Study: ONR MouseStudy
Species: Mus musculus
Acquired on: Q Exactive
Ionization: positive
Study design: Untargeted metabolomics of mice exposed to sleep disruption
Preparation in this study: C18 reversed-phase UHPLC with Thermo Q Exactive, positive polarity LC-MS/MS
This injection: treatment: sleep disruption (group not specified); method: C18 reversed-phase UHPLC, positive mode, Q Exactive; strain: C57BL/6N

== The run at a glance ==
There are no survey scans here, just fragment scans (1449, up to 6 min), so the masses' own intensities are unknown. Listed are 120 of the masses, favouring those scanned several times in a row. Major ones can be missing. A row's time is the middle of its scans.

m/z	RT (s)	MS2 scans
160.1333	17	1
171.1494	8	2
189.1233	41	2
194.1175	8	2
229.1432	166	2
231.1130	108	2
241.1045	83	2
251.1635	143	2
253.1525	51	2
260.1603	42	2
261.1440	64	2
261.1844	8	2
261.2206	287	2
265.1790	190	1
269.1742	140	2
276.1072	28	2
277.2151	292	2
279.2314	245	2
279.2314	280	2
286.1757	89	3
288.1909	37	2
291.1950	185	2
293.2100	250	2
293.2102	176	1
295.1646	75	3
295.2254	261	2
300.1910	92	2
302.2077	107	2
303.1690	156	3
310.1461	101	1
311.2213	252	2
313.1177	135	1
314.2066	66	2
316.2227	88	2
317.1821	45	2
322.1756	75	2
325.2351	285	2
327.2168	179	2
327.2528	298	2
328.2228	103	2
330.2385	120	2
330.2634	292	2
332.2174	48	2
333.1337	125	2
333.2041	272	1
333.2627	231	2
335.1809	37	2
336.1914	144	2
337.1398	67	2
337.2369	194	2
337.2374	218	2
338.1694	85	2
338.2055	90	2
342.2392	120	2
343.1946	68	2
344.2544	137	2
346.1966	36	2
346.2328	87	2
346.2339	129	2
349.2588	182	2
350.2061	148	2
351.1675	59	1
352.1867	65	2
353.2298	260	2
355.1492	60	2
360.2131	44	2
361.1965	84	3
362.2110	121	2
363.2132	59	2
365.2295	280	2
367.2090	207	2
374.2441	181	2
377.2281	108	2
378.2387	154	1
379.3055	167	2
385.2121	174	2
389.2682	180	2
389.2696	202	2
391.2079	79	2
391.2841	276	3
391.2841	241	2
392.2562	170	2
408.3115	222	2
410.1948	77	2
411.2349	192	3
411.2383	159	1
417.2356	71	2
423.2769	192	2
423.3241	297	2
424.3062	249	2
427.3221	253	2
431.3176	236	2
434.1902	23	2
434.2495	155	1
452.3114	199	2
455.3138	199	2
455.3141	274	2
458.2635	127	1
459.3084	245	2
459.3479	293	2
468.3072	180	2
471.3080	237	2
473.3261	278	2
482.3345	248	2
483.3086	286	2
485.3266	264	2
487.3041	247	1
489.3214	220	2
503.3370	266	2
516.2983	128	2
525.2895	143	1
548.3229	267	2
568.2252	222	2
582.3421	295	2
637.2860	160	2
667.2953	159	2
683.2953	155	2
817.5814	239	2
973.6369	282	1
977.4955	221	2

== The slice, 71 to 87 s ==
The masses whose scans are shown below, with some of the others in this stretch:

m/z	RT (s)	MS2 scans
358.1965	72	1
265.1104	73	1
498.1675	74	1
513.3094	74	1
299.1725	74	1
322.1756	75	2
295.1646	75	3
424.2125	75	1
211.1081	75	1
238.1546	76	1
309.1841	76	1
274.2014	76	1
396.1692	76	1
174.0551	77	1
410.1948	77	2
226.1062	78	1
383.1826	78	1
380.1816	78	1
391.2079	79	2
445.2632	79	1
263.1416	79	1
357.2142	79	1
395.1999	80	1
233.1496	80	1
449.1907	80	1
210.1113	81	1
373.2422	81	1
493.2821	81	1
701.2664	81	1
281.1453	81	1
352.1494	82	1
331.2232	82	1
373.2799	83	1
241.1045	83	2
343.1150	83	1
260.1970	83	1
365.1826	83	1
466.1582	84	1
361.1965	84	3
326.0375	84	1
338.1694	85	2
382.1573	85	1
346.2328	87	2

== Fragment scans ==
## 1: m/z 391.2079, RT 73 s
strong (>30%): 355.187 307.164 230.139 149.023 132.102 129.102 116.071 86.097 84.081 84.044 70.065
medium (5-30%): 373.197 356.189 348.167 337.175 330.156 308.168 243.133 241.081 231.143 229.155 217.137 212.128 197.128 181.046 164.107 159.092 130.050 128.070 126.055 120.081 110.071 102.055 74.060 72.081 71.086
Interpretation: Likely formula C17H30N2O8 ([M+H]+, ion C17H31N2O8+). This scan alone may not settle the call.
Chance of each structure for C17H30N2O8 [M+H]+:
  CC(C)CC(NCC(=O)C(O)C(O)C(O)CO)C(=O)N1CCCC1C(=O)O (in silico), p=11%
  none of these, p=89%
Peaks:
  m/z 373.197 C17H29N2O7+ (H2O lost)
  m/z 355.187 C17H27N2O6+ (2 H2O lost)
  m/z 348.167 C15H26NO8+ (C2H5N lost)
  m/z 337.175 C17H25N2O5+ (3 H2O lost)
  m/z 330.156 C15H24NO7+ (C2H7NO lost)
  m/z 307.164 C16H23N2O4+
  m/z 243.133 C11H19N2O4+ (C6H12O4 lost)
  m/z 230.139 C11H20NO4+ (C6H11NO4 lost)
  m/z 229.155 C11H21N2O3+ (C6H10O5 lost)
  m/z 212.128 C11H18NO3+ (C6H13NO5 lost)
  m/z 197.128 C10H17N2O2+ (C7H14O6 lost)
  m/z 181.046 C4H9N2O6+
  m/z 164.107 C10H14NO+
  m/z 159.092 C10H11N2+
  m/z 149.023 C8H5O3+
  m/z 132.102 C6H14NO2+
  m/z 130.050 C5H8NO3+
  m/z 128.070 C6H10NO2+
  m/z 126.055 C6H8NO2+
  m/z 120.081 C8H10N+
  m/z 116.071 C5H10NO2+
  m/z 102.055 C4H8NO2+
  m/z 86.097 C5H12N+
  m/z 84.081 C5H10N+
  m/z 84.044 C4H6NO+
  m/z 74.060 C3H8NO+
  m/z 72.081 C4H10N+
  m/z 71.086 C5H11+
  m/z 70.065 C4H8N+

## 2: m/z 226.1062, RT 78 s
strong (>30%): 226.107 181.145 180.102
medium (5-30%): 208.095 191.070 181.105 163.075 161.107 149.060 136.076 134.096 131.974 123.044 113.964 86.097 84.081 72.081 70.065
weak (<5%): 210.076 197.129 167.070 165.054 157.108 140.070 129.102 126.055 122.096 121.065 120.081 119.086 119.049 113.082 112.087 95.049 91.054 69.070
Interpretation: Likely formula C11H15NO4 ([M+H]+, ion C11H16NO4+).
Peaks:
  m/z 226.107 C11H16NO4+ (precursor)
  m/z 210.076 C10H12NO4+ (CH4 lost)
  m/z 191.070 C11H11O3+ (H2O + NH3 lost)
  m/z 180.102 C10H14NO2+ (CH2O2 lost)
  m/z 165.054 C9H9O3+ (C2H7NO lost)
  m/z 163.075 C10H11O2+ (CH5NO2 lost)
  m/z 149.060 C9H9O2+ (C2H7NO2 lost)
  m/z 136.076 C8H10NO+ (C3H6O3 lost)
  m/z 134.096 C9H12N+ (C2H4O4 lost)
  m/z 126.055 C6H8NO2+ (C5H8O2 lost)
  m/z 123.044 C7H7O2+ (C4H9NO2 lost)
  m/z 122.096 C8H12N+ (C3H4O4 lost)
  m/z 120.081 C8H10N+ (C3H6O4 lost)
  m/z 95.049 C6H7O+ (C5H9NO3 lost)
  m/z 86.097 C5H12N+ (C6H4O4 lost)
  m/z 84.081 C5H10N+ (C6H6O4 lost)
  m/z 72.081 C4H10N+ (C7H6O4 lost)
  m/z 70.065 C4H8N+ (C7H8O4 lost)
  m/z 69.070 C5H9+ (C6H7NO4 lost)

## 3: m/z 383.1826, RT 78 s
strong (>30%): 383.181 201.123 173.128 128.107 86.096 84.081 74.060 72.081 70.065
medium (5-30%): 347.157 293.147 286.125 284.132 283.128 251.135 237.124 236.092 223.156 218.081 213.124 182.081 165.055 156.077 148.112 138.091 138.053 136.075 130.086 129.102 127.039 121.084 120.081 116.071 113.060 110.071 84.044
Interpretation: Fragments with one fitting formula: 148.112 C10H14N+, 127.039 C6H7O3+, 120.081 C8H10N+, 116.071 C5H10NO2+, 86.096 C5H12N+, 84.081 C5H10N+, 84.044 C4H6NO+, 74.060 C3H8NO+, 72.081 C4H10N+, 70.065 C4H8N+. No confident formula. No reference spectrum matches.

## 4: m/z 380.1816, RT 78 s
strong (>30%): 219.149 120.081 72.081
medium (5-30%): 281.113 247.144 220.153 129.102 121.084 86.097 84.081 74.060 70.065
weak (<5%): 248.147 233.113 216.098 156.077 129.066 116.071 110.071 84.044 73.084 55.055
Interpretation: Tentatively Val-Phe-Asp, CC(C)C(N)C(=O)NC(Cc1ccccc1)C(=O)NC(CC(=O)O)C(=O)O or a related isomer (C18H25N3O6, [M+H]+). Class: Polypeptides.
Peaks:
  m/z 281.113 C13H17N2O5+ (C5H9NO lost)
  m/z 247.144 C14H19N2O2+ (C4H7NO4 lost)
  m/z 219.149 C13H19N2O+ (C5H7NO5 lost)
  m/z 216.098 C8H14N3O4+ (C10H12O2 lost)
  m/z 120.081 C8H10N+
  m/z 86.097 C5H12N+
  m/z 84.081 C5H10N+
  m/z 74.060 C3H8NO+
  m/z 72.081 C4H10N+
  m/z 70.065 C4H8N+

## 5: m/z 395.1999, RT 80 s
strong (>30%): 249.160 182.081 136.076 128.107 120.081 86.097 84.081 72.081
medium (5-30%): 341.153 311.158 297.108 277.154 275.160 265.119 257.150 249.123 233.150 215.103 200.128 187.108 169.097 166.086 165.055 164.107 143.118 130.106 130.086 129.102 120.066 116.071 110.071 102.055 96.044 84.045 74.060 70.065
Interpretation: Fragments with one fitting formula: 120.081 C8H10N+, 120.066 C4H10NO3+, 116.071 C5H10NO2+, 102.055 C4H8NO2+, 86.097 C5H12N+, 84.081 C5H10N+, 84.045 C4H6NO+, 74.060 C3H8NO+, 72.081 C4H10N+, 70.065 C4H8N+. Formula candidates: C20H31N2O4S+, score 0.26. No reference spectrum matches.

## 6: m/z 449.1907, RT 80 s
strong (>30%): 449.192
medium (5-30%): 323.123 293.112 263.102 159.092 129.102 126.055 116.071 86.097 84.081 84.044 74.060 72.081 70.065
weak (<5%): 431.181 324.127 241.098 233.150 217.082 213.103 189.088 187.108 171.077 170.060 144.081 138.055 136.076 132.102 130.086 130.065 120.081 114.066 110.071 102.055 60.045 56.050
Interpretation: Losses from the precursor: H2O to 431.181. Formula candidates: C22H29N2O8+, score 0.65. The first would be C22H28N2O8 as [M+H]+. If C22H29N2O8+: assigned ions: 431.181 C22H27N2O7+, 323.123 C15H19N2O6+, 293.112 C14H17N2O5+, 263.102 C13H15N2O4+, 241.098 C14H13N2O2+, 233.150 C10H21N2O4+, 217.082 C8H13N2O5+, 213.103 C13H13N2O+, 189.088 C7H13N2O4+, 187.108 C8H15N2O3+, 171.077 C7H11N2O3+, 170.060 C11H8NO+, 159.092 C10H11N2+, 144.081 C10H10N+, 138.055 C7H8NO2+, 136.076 C8H10NO+, 132.102 C6H14NO2+, 130.086 C6H12NO2+, 130.065 C9H8N+, 126.055 C6H8NO2+, 120.081 C8H10N+, 116.071 C5H10NO2+, 102.055 C4H8NO2+, 86.097 C5H12N+, 84.081 C5H10N+, 84.044 C4H6NO+, 74.060 C3H8NO+, 72.081 C4H10N+, 70.065 C4H8N+, 60.045 C2H6NO+, 56.050 C3H6N+. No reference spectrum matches.

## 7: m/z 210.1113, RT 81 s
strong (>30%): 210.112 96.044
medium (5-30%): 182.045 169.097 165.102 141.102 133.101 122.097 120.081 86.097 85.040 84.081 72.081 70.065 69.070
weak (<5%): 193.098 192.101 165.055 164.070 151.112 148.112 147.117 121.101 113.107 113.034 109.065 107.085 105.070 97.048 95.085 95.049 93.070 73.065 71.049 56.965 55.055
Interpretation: Likely formula C11H15NO3 ([M+H]+, ion C11H16NO3+).
Peaks:
  m/z 210.112 C11H16NO3+ (precursor)
  m/z 192.101 C11H14NO2+ (H2O lost)
  m/z 165.055 C9H9O3+ (C2H7N lost)
  m/z 164.070 C9H10NO2+ (C2H6O lost)
  m/z 151.112 C10H15O+ (CHNO2 lost)
  m/z 148.112 C10H14N+ (CH2O3 lost)
  m/z 122.097 C8H12N+ (C3H4O3 lost)
  m/z 120.081 C8H10N+ (C3H6O3 lost)
  m/z 109.065 C7H9O+ (C4H7NO2 lost)
  m/z 107.085 C8H11+ (C3H5NO3 lost)
  m/z 105.070 C8H9+ (C3H7NO3 lost)
  m/z 96.044 C5H6NO+ (C6H10O2 lost)
  m/z 95.085 C7H11+ (C4H5NO3 lost)
  m/z 95.049 C6H7O+ (C5H9NO2 lost)
  m/z 93.070 C7H9+ (C4H7NO3 lost)
  m/z 86.097 C5H12N+ (C6H4O3 lost)
  m/z 84.081 C5H10N+ (C6H6O3 lost)
  m/z 73.065 C4H9O+ (C7H7NO2 lost)
  m/z 72.081 C4H10N+ (C7H6O3 lost)
  m/z 71.049 C4H7O+ (C7H9NO2 lost)
  m/z 70.065 C4H8N+ (C7H8O3 lost)
  m/z 69.070 C5H9+ (C6H7NO3 lost)
  m/z 55.055 C4H7+ (C7H9NO3 lost)

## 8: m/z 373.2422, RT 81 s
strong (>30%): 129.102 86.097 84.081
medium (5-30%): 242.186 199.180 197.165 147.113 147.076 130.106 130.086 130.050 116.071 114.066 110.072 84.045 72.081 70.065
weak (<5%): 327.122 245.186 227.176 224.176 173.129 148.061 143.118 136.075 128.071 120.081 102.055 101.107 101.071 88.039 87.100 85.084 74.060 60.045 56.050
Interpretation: Ion formula probably C17H33N4O5+.
Peaks:
  m/z 242.186 C12H24N3O2+ (C5H9NO3 lost)
  m/z 199.180 C11H23N2O+ (C6H10N2O4 lost)
  m/z 197.165 C11H21N2O+ (C6H12N2O4 lost)
  m/z 147.113 C6H15N2O2+
  m/z 147.076 C5H11N2O3+
  m/z 143.118 C7H15N2O+
  m/z 136.075 C8H10NO+
  m/z 130.086 C6H12NO2+
  m/z 130.050 C5H8NO3+
  m/z 116.071 C5H10NO2+
  m/z 114.066 C4H8N3O+
  m/z 110.072 C5H8N3+
  m/z 101.107 C5H13N2+
  m/z 101.071 C4H9N2O+
  m/z 86.097 C5H12N+
  m/z 84.081 C5H10N+
  m/z 84.045 C4H6NO+
  m/z 72.081 C4H10N+
  m/z 70.065 C4H8N+

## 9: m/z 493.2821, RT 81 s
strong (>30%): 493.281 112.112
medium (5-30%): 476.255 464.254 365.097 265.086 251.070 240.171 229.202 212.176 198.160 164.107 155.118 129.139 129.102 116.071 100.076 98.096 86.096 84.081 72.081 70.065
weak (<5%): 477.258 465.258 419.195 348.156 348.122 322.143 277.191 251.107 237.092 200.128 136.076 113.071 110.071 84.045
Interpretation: Tentatively O=C1C2c3cc(ccc3OC2c2ccc(O)cc2)C2CC(O)=NCCCN1CCCCNCCCN2 or a related isomer (C28H36N4O4, [M+H]+).
Chance of each structure for C28H36N4O4 [M+H]+:
  O=C1C2c3cc(ccc3OC2c2ccc(O)cc2)C2CC(O)=NCCCN1CCCCNCCCN2, p=42%
  O=C1CC2NCCCNCCCCN(CCCN1)C(=O)C1c3c(cccc32)OC1c1ccc(O)cc1, p=13%
  O=C1CC2NCCCNCCCCN(CCCN1)C(=O)C=Cc1ccc(O)c(c1)Oc1ccc2cc1, p=6%
  none of these, p=39%
Peaks:
  m/z 493.281 C28H37N4O4+ (precursor)
  m/z 476.255 C28H34N3O4+ (NH3 lost)
  m/z 464.254 C27H34N3O4+ (CH3N lost)
  m/z 419.195 C25H27N2O4+ (C3H10N2 lost)
  m/z 348.122 C21H18NO4+ (C7H19N3 lost)
  m/z 322.143 C20H20NO3+ (C8H17N3O lost)
  m/z 277.191 C16H25N2O2+
  m/z 265.086 C17H13O3+
  m/z 251.107 C17H15O2+
  m/z 251.070 C16H11O3+
  m/z 240.171 C12H22N3O2+
  m/z 237.092 C16H13O2+
  m/z 229.202 C11H25N4O+
  m/z 212.176 C11H22N3O+
  m/z 200.128 C10H18NO3+
  m/z 198.160 C10H20N3O+
  m/z 164.107 C10H14NO+
  m/z 155.118 C8H15N2O+
  m/z 136.076 C8H10NO+
  m/z 129.139 C7H17N2+
  m/z 116.071 C5H10NO2+
  m/z 113.071 C5H9N2O+
  m/z 112.112 C7H14N+
  m/z 110.071 C5H8N3+
  m/z 100.076 C5H10NO+
  m/z 98.096 C6H12N+
  m/z 86.096 C5H12N+
  m/z 84.081 C5H10N+
  m/z 84.045 C4H6NO+
  m/z 72.081 C4H10N+
  m/z 70.065 C4H8N+

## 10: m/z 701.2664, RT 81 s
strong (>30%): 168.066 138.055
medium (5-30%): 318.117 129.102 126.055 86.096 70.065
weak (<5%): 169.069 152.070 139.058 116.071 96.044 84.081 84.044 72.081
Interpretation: Fragments with one fitting formula: 86.096 C5H12N+, 70.065 C4H8N+. No confident formula. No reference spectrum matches.

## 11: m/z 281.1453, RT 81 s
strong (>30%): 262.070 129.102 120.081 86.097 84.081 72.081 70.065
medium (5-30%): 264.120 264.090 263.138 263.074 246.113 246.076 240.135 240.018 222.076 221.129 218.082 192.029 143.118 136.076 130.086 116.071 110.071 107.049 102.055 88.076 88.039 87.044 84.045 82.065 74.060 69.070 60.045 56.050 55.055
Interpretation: Fragments with one fitting formula: 116.071 C5H10NO2+, 102.055 C4H8NO2+, 88.076 C4H10NO+, 88.039 C3H6NO2+, 87.044 C4H7O2+, 86.097 C5H12N+, 84.081 C5H10N+, 84.045 C4H6NO+, 82.065 C5H8N+, 74.060 C3H8NO+, 72.081 C4H10N+, 70.065 C4H8N+, 69.070 C5H9+, 60.045 C2H6NO+, 56.050 C3H6N+, 55.055 C4H7+. Formula candidates: C9H21N4O6+, score 0.19. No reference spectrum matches.

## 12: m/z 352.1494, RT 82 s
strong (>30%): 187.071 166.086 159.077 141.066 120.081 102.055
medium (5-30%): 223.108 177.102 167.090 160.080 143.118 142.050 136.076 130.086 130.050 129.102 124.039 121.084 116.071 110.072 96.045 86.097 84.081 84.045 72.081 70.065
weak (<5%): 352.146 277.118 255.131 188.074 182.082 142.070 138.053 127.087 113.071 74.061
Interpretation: Tentatively Gly-Glu-Phe, NCC(=O)NC(CCC(=O)O)C(=O)NC(Cc1ccccc1)C(=O)O or a related isomer (C16H21N3O6, [M+H]+). Class: Carboxylic acids and derivatives.
Peaks:
  m/z 352.146 C16H22N3O6+ (precursor)
  m/z 277.118 C14H17N2O4+ (C2H5NO2 lost)
  m/z 223.108 C11H15N2O3+ (C5H7NO3 lost)
  m/z 187.071 C7H11N2O4+ (C9H11NO2 lost)
  m/z 177.102 C10H13N2O+ (C6H9NO5 lost)
  m/z 166.086 C9H12NO2+ (C7H10N2O4 lost)
  m/z 159.077 C6H11N2O3+ (C10H11NO3 lost)
  m/z 143.118 C7H15N2O+
  m/z 142.050 C6H8NO3+
  m/z 141.066 C6H9N2O2+
  m/z 136.076 C8H10NO+
  m/z 130.086 C6H12NO2+
  m/z 130.050 C5H8NO3+
  m/z 124.039 C6H6NO2+
  m/z 120.081 C8H10N+
  m/z 116.071 C5H10NO2+
  m/z 113.071 C5H9N2O+
  m/z 110.072 C5H8N3+
  m/z 102.055 C4H8NO2+
  m/z 96.045 C5H6NO+
  m/z 86.097 C5H12N+
  m/z 84.081 C5H10N+
  m/z 84.045 C4H6NO+
  m/z 74.061 C3H8NO+
  m/z 72.081 C4H10N+
  m/z 70.065 C4H8N+

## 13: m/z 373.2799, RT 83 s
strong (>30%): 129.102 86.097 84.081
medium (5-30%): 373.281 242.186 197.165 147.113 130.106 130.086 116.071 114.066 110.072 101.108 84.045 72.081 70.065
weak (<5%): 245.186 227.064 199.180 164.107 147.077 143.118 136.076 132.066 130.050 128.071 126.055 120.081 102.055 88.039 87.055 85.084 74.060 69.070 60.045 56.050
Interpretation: Tentatively Lys-Ile-Leu, CCC(C)C(NC(=O)C(N)CCCCN)C(=O)NC(CC(C)C)C(=O)O or a related isomer (C18H36N4O4, [M+H]+). Class: Polypeptides.
Peaks:
  m/z 373.281 C18H37N4O4+ (precursor)
  m/z 242.186 C12H24N3O2+ (C6H13NO2 lost)
  m/z 199.180 C11H23N2O+ (C7H14N2O3 lost)
  m/z 197.165 C11H21N2O+ (C7H16N2O3 lost)
  m/z 147.113 C6H15N2O2+
  m/z 130.086 C6H12NO2+
  m/z 130.050 C5H8NO3+
  m/z 120.081 C8H10N+
  m/z 116.071 C5H10NO2+
  m/z 114.066 C4H8N3O+
  m/z 110.072 C5H8N3+
  m/z 102.055 C4H8NO2+
  m/z 101.108 C5H13N2+
  m/z 86.097 C5H12N+
  m/z 84.081 C5H10N+
  m/z 84.045 C4H6NO+
  m/z 72.081 C4H10N+
  m/z 70.065 C4H8N+

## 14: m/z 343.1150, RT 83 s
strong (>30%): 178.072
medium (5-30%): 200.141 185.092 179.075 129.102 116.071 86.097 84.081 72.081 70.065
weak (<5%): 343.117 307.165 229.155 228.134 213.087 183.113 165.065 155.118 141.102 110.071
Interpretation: Fragments with one fitting formula: 116.071 C5H10NO2+, 86.097 C5H12N+, 84.081 C5H10N+, 72.081 C4H10N+, 70.065 C4H8N+. Formula candidates: C15H23N2O3S2+, score 0.12. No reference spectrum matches.

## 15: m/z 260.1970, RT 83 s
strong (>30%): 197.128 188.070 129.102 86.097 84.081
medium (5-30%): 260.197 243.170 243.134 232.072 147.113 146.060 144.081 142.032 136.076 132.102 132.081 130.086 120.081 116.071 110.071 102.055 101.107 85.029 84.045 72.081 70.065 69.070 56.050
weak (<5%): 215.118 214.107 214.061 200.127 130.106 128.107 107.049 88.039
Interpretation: Tentatively Lysyl-Isoleucine, CCC(C)C(NC(=O)C(N)CCCCN)C(=O)O or a related isomer (C12H25N3O3, [M+H]+). Class: Carboxylic acids and derivatives.
Peaks:
  m/z 260.197 C12H26N3O3+ (precursor)
  m/z 243.170 C12H23N2O3+ (NH3 lost)
  m/z 200.127 C10H18NO3+ (C2H8N2 lost)
  m/z 197.128 C10H17N2O2+
  m/z 147.113 C6H15N2O2+ (C6H11NO lost)
  m/z 136.076 C8H10NO+
  m/z 132.102 C6H14NO2+ (C6H12N2O lost)
  m/z 132.081 C9H10N+
  m/z 130.086 C6H12NO2+ (C6H14N2O lost)
  m/z 128.107 C7H14NO+ (C5H12N2O2 lost)
  m/z 120.081 C8H10N+
  m/z 116.071 C5H10NO2+ (C7H16N2O lost)
  m/z 110.071 C5H8N3+
  m/z 107.049 C7H7O+
  m/z 102.055 C4H8NO2+ (C8H18N2O lost)
  m/z 101.107 C5H13N2+ (C7H13NO3 lost)
  m/z 86.097 C5H12N+ (C7H14N2O3 lost)
  m/z 85.029 C4H5O2+ (C8H21N3O lost)
  m/z 84.081 C5H10N+ (C7H16N2O3 lost)
  m/z 84.045 C4H6NO+ (C8H20N2O2 lost)
  m/z 72.081 C4H10N+ (C8H16N2O3 lost)
  m/z 70.065 C4H8N+ (C8H18N2O3 lost)
  m/z 69.070 C5H9+ (C7H17N3O3 lost)
  m/z 56.050 C3H6N+

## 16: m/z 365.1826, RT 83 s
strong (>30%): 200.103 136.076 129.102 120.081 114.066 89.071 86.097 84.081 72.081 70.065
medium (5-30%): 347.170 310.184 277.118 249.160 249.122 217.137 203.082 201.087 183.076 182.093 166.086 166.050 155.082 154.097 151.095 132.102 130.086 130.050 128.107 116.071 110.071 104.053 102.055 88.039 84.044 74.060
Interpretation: Likely formula C17H24N4O5 ([M+H]+, ion C17H25N4O5+).
Chance of each structure for C17H24N4O5 [M+H]+:
  Ala-Gln-Phe, CC(N)C(=O)NC(CCC(N)=O)C(=O)NC(Cc1ccccc1)C(=O)O, p=49%
  none of these, p=51%
Peaks:
  m/z 347.170 C17H23N4O4+ (H2O lost)
  m/z 277.118 C14H17N2O4+ (C3H8N2O lost)
  m/z 249.160 C14H21N2O2+ (C3H4N2O3 lost)
  m/z 249.122 C13H17N2O3+ (C4H8N2O2 lost)
  m/z 203.082 C11H11N2O2+ (C6H14N2O3 lost)
  m/z 201.087 C8H13N2O4+ (C9H12N2O lost)
  m/z 200.103 C8H14N3O3+ (C9H11NO2 lost)
  m/z 183.076 C8H11N2O3+ (C9H14N2O2 lost)
  m/z 182.093 C8H12N3O2+ (C9H13NO3 lost)
  m/z 166.086 C9H12NO2+ (C8H13N3O3 lost)
  m/z 166.050 C8H8NO3+ (C9H17N3O2 lost)
  m/z 155.082 C7H11N2O2+
  m/z 154.097 C7H12N3O+
  m/z 136.076 C8H10NO+
  m/z 132.102 C6H14NO2+
  m/z 130.086 C6H12NO2+
  m/z 130.050 C5H8NO3+
  m/z 128.107 C7H14NO+
  m/z 120.081 C8H10N+
  m/z 116.071 C5H10NO2+
  m/z 114.066 C4H8N3O+
  m/z 110.071 C5H8N3+
  m/z 102.055 C4H8NO2+
  m/z 89.071 C3H9N2O+
  m/z 88.039 C3H6NO2+
  m/z 86.097 C5H12N+
  m/z 84.081 C5H10N+
  m/z 84.044 C4H6NO+
  m/z 74.060 C3H8NO+
  m/z 72.081 C4H10N+
  m/z 70.065 C4H8N+

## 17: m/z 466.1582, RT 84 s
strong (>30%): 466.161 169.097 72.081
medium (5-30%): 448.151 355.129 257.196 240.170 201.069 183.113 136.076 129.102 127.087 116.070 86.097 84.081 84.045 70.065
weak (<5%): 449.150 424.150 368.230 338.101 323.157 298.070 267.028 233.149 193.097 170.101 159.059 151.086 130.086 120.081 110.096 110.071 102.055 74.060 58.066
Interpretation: Fragments with one fitting formula: 136.076 C8H10NO+, 120.081 C8H10N+, 116.070 C5H10NO2+, 110.096 C7H12N+, 102.055 C4H8NO2+, 86.097 C5H12N+, 84.081 C5H10N+, 84.045 C4H6NO+, 74.060 C3H8NO+, 72.081 C4H10N+, 70.065 C4H8N+, 58.066 C3H8N+. No confident formula. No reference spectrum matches.

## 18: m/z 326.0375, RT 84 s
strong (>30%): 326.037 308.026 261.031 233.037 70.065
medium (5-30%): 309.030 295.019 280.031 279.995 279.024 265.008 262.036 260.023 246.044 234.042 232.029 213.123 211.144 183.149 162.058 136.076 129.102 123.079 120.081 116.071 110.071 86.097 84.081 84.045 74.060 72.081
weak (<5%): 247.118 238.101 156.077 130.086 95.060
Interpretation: Likely Urothion, CSc1c(C(O)CO)sc2nc3nc(N)[nH]c(=O)c3nc12 (C11H11N5O3S2, [M+H]+). Class: Pteridines and derivatives.
Chance of each structure for C11H11N5O3S2 [M+H]+:
  Urothion, CSc1c(C(O)CO)sc2nc3nc(N)[nH]c(=O)c3nc12, p=76%
  none of these, p=24%
Peaks:
  m/z 326.037 C11H12N5O3S2+ (precursor)
  m/z 308.026 C11H10N5O2S2+ (H2O lost)
  m/z 295.019 C10H9N5O2S2+•
  m/z 280.031 C10H10N5OS2+ (CH2O2 lost)
  m/z 279.995 C9H6N5O2S2+ (C2H6O lost)
  m/z 279.024 C10H9N5OS2+•
  m/z 261.031 C10H7N5O2S+•
  m/z 260.023 C10H6N5O2S+
  m/z 246.044 C10H8N5OS+ (CH4O2S lost)
  m/z 233.037 C9H7N5OS+•
  m/z 232.029 C9H6N5OS+ (C2H6O2S lost)
  m/z 136.076 C8H10NO+ (C3H2N4O2S2 lost)
  m/z 120.081 C8H10N+
  m/z 110.071 C5H8N3+
  m/z 95.060 C5H7N2+
  m/z 84.045 C4H6NO+
  m/z 74.060 C3H8NO+
  m/z 70.065 C4H8N+

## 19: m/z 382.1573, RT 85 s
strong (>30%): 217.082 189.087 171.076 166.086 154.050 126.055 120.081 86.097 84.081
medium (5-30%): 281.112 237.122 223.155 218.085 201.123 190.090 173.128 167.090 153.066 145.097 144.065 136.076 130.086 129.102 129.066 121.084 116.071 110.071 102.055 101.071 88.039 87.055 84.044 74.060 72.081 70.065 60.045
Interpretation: Fragments with one fitting formula: 171.076 C7H11N2O3+, 145.097 C6H13N2O2+, 144.065 C6H10NO3+, 136.076 C8H10NO+, 129.066 C5H9N2O2+, 120.081 C8H10N+, 116.071 C5H10NO2+, 102.055 C4H8NO2+, 101.071 C4H9N2O+, 88.039 C3H6NO2+, 87.055 C3H7N2O+, 86.097 C5H12N+, 84.081 C5H10N+, 84.044 C4H6NO+, 74.060 C3H8NO+, 72.081 C4H10N+, 70.065 C4H8N+, 60.045 C2H6NO+. No confident formula. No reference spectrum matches.

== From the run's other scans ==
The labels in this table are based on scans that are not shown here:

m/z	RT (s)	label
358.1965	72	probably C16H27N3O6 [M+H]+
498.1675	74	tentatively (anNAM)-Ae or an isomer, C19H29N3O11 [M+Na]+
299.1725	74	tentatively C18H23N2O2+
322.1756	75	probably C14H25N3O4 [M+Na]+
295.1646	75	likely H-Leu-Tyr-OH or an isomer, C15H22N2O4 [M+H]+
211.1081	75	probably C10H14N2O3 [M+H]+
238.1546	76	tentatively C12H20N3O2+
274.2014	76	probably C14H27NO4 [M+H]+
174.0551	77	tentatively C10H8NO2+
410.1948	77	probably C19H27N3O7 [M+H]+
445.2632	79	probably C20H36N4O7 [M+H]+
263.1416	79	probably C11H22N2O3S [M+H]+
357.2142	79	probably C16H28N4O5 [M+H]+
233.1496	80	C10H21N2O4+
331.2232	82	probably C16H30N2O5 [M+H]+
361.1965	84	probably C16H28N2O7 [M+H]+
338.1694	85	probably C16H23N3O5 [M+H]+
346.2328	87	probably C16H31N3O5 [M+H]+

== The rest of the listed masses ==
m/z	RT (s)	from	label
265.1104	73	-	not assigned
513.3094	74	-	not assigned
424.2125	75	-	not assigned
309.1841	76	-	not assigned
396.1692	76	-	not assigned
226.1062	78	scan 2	probably C11H15NO4 [M+H]+
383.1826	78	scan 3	not assigned
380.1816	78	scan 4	tentatively Val-Phe-Asp or an isomer, C18H25N3O6 [M+H]+
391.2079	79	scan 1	probably C17H30N2O8 [M+H]+
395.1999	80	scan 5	not assigned
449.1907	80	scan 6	not assigned
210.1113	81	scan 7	probably C11H15NO3 [M+H]+
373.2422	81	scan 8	tentatively C17H33N4O5+
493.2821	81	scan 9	tentatively O=C1C2c3cc(ccc3OC2c2ccc(O)cc2)C2CC(O)=NCCCN1CCCCNCCCN2 or an isomer, C28H36N4O4 [M+H]+
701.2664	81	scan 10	not assigned
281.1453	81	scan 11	not assigned
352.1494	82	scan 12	tentatively Gly-Glu-Phe or an isomer, C16H21N3O6 [M+H]+
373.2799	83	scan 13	tentatively Lys-Ile-Leu or an isomer, C18H36N4O4 [M+H]+
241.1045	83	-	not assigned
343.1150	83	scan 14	not assigned
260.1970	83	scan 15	tentatively Lysyl-Isoleucine or an isomer, C12H25N3O3 [M+H]+
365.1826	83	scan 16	probably C17H24N4O5 [M+H]+
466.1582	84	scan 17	not assigned
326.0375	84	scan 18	likely Urothion, C11H11N5O3S2 [M+H]+
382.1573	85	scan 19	not assigned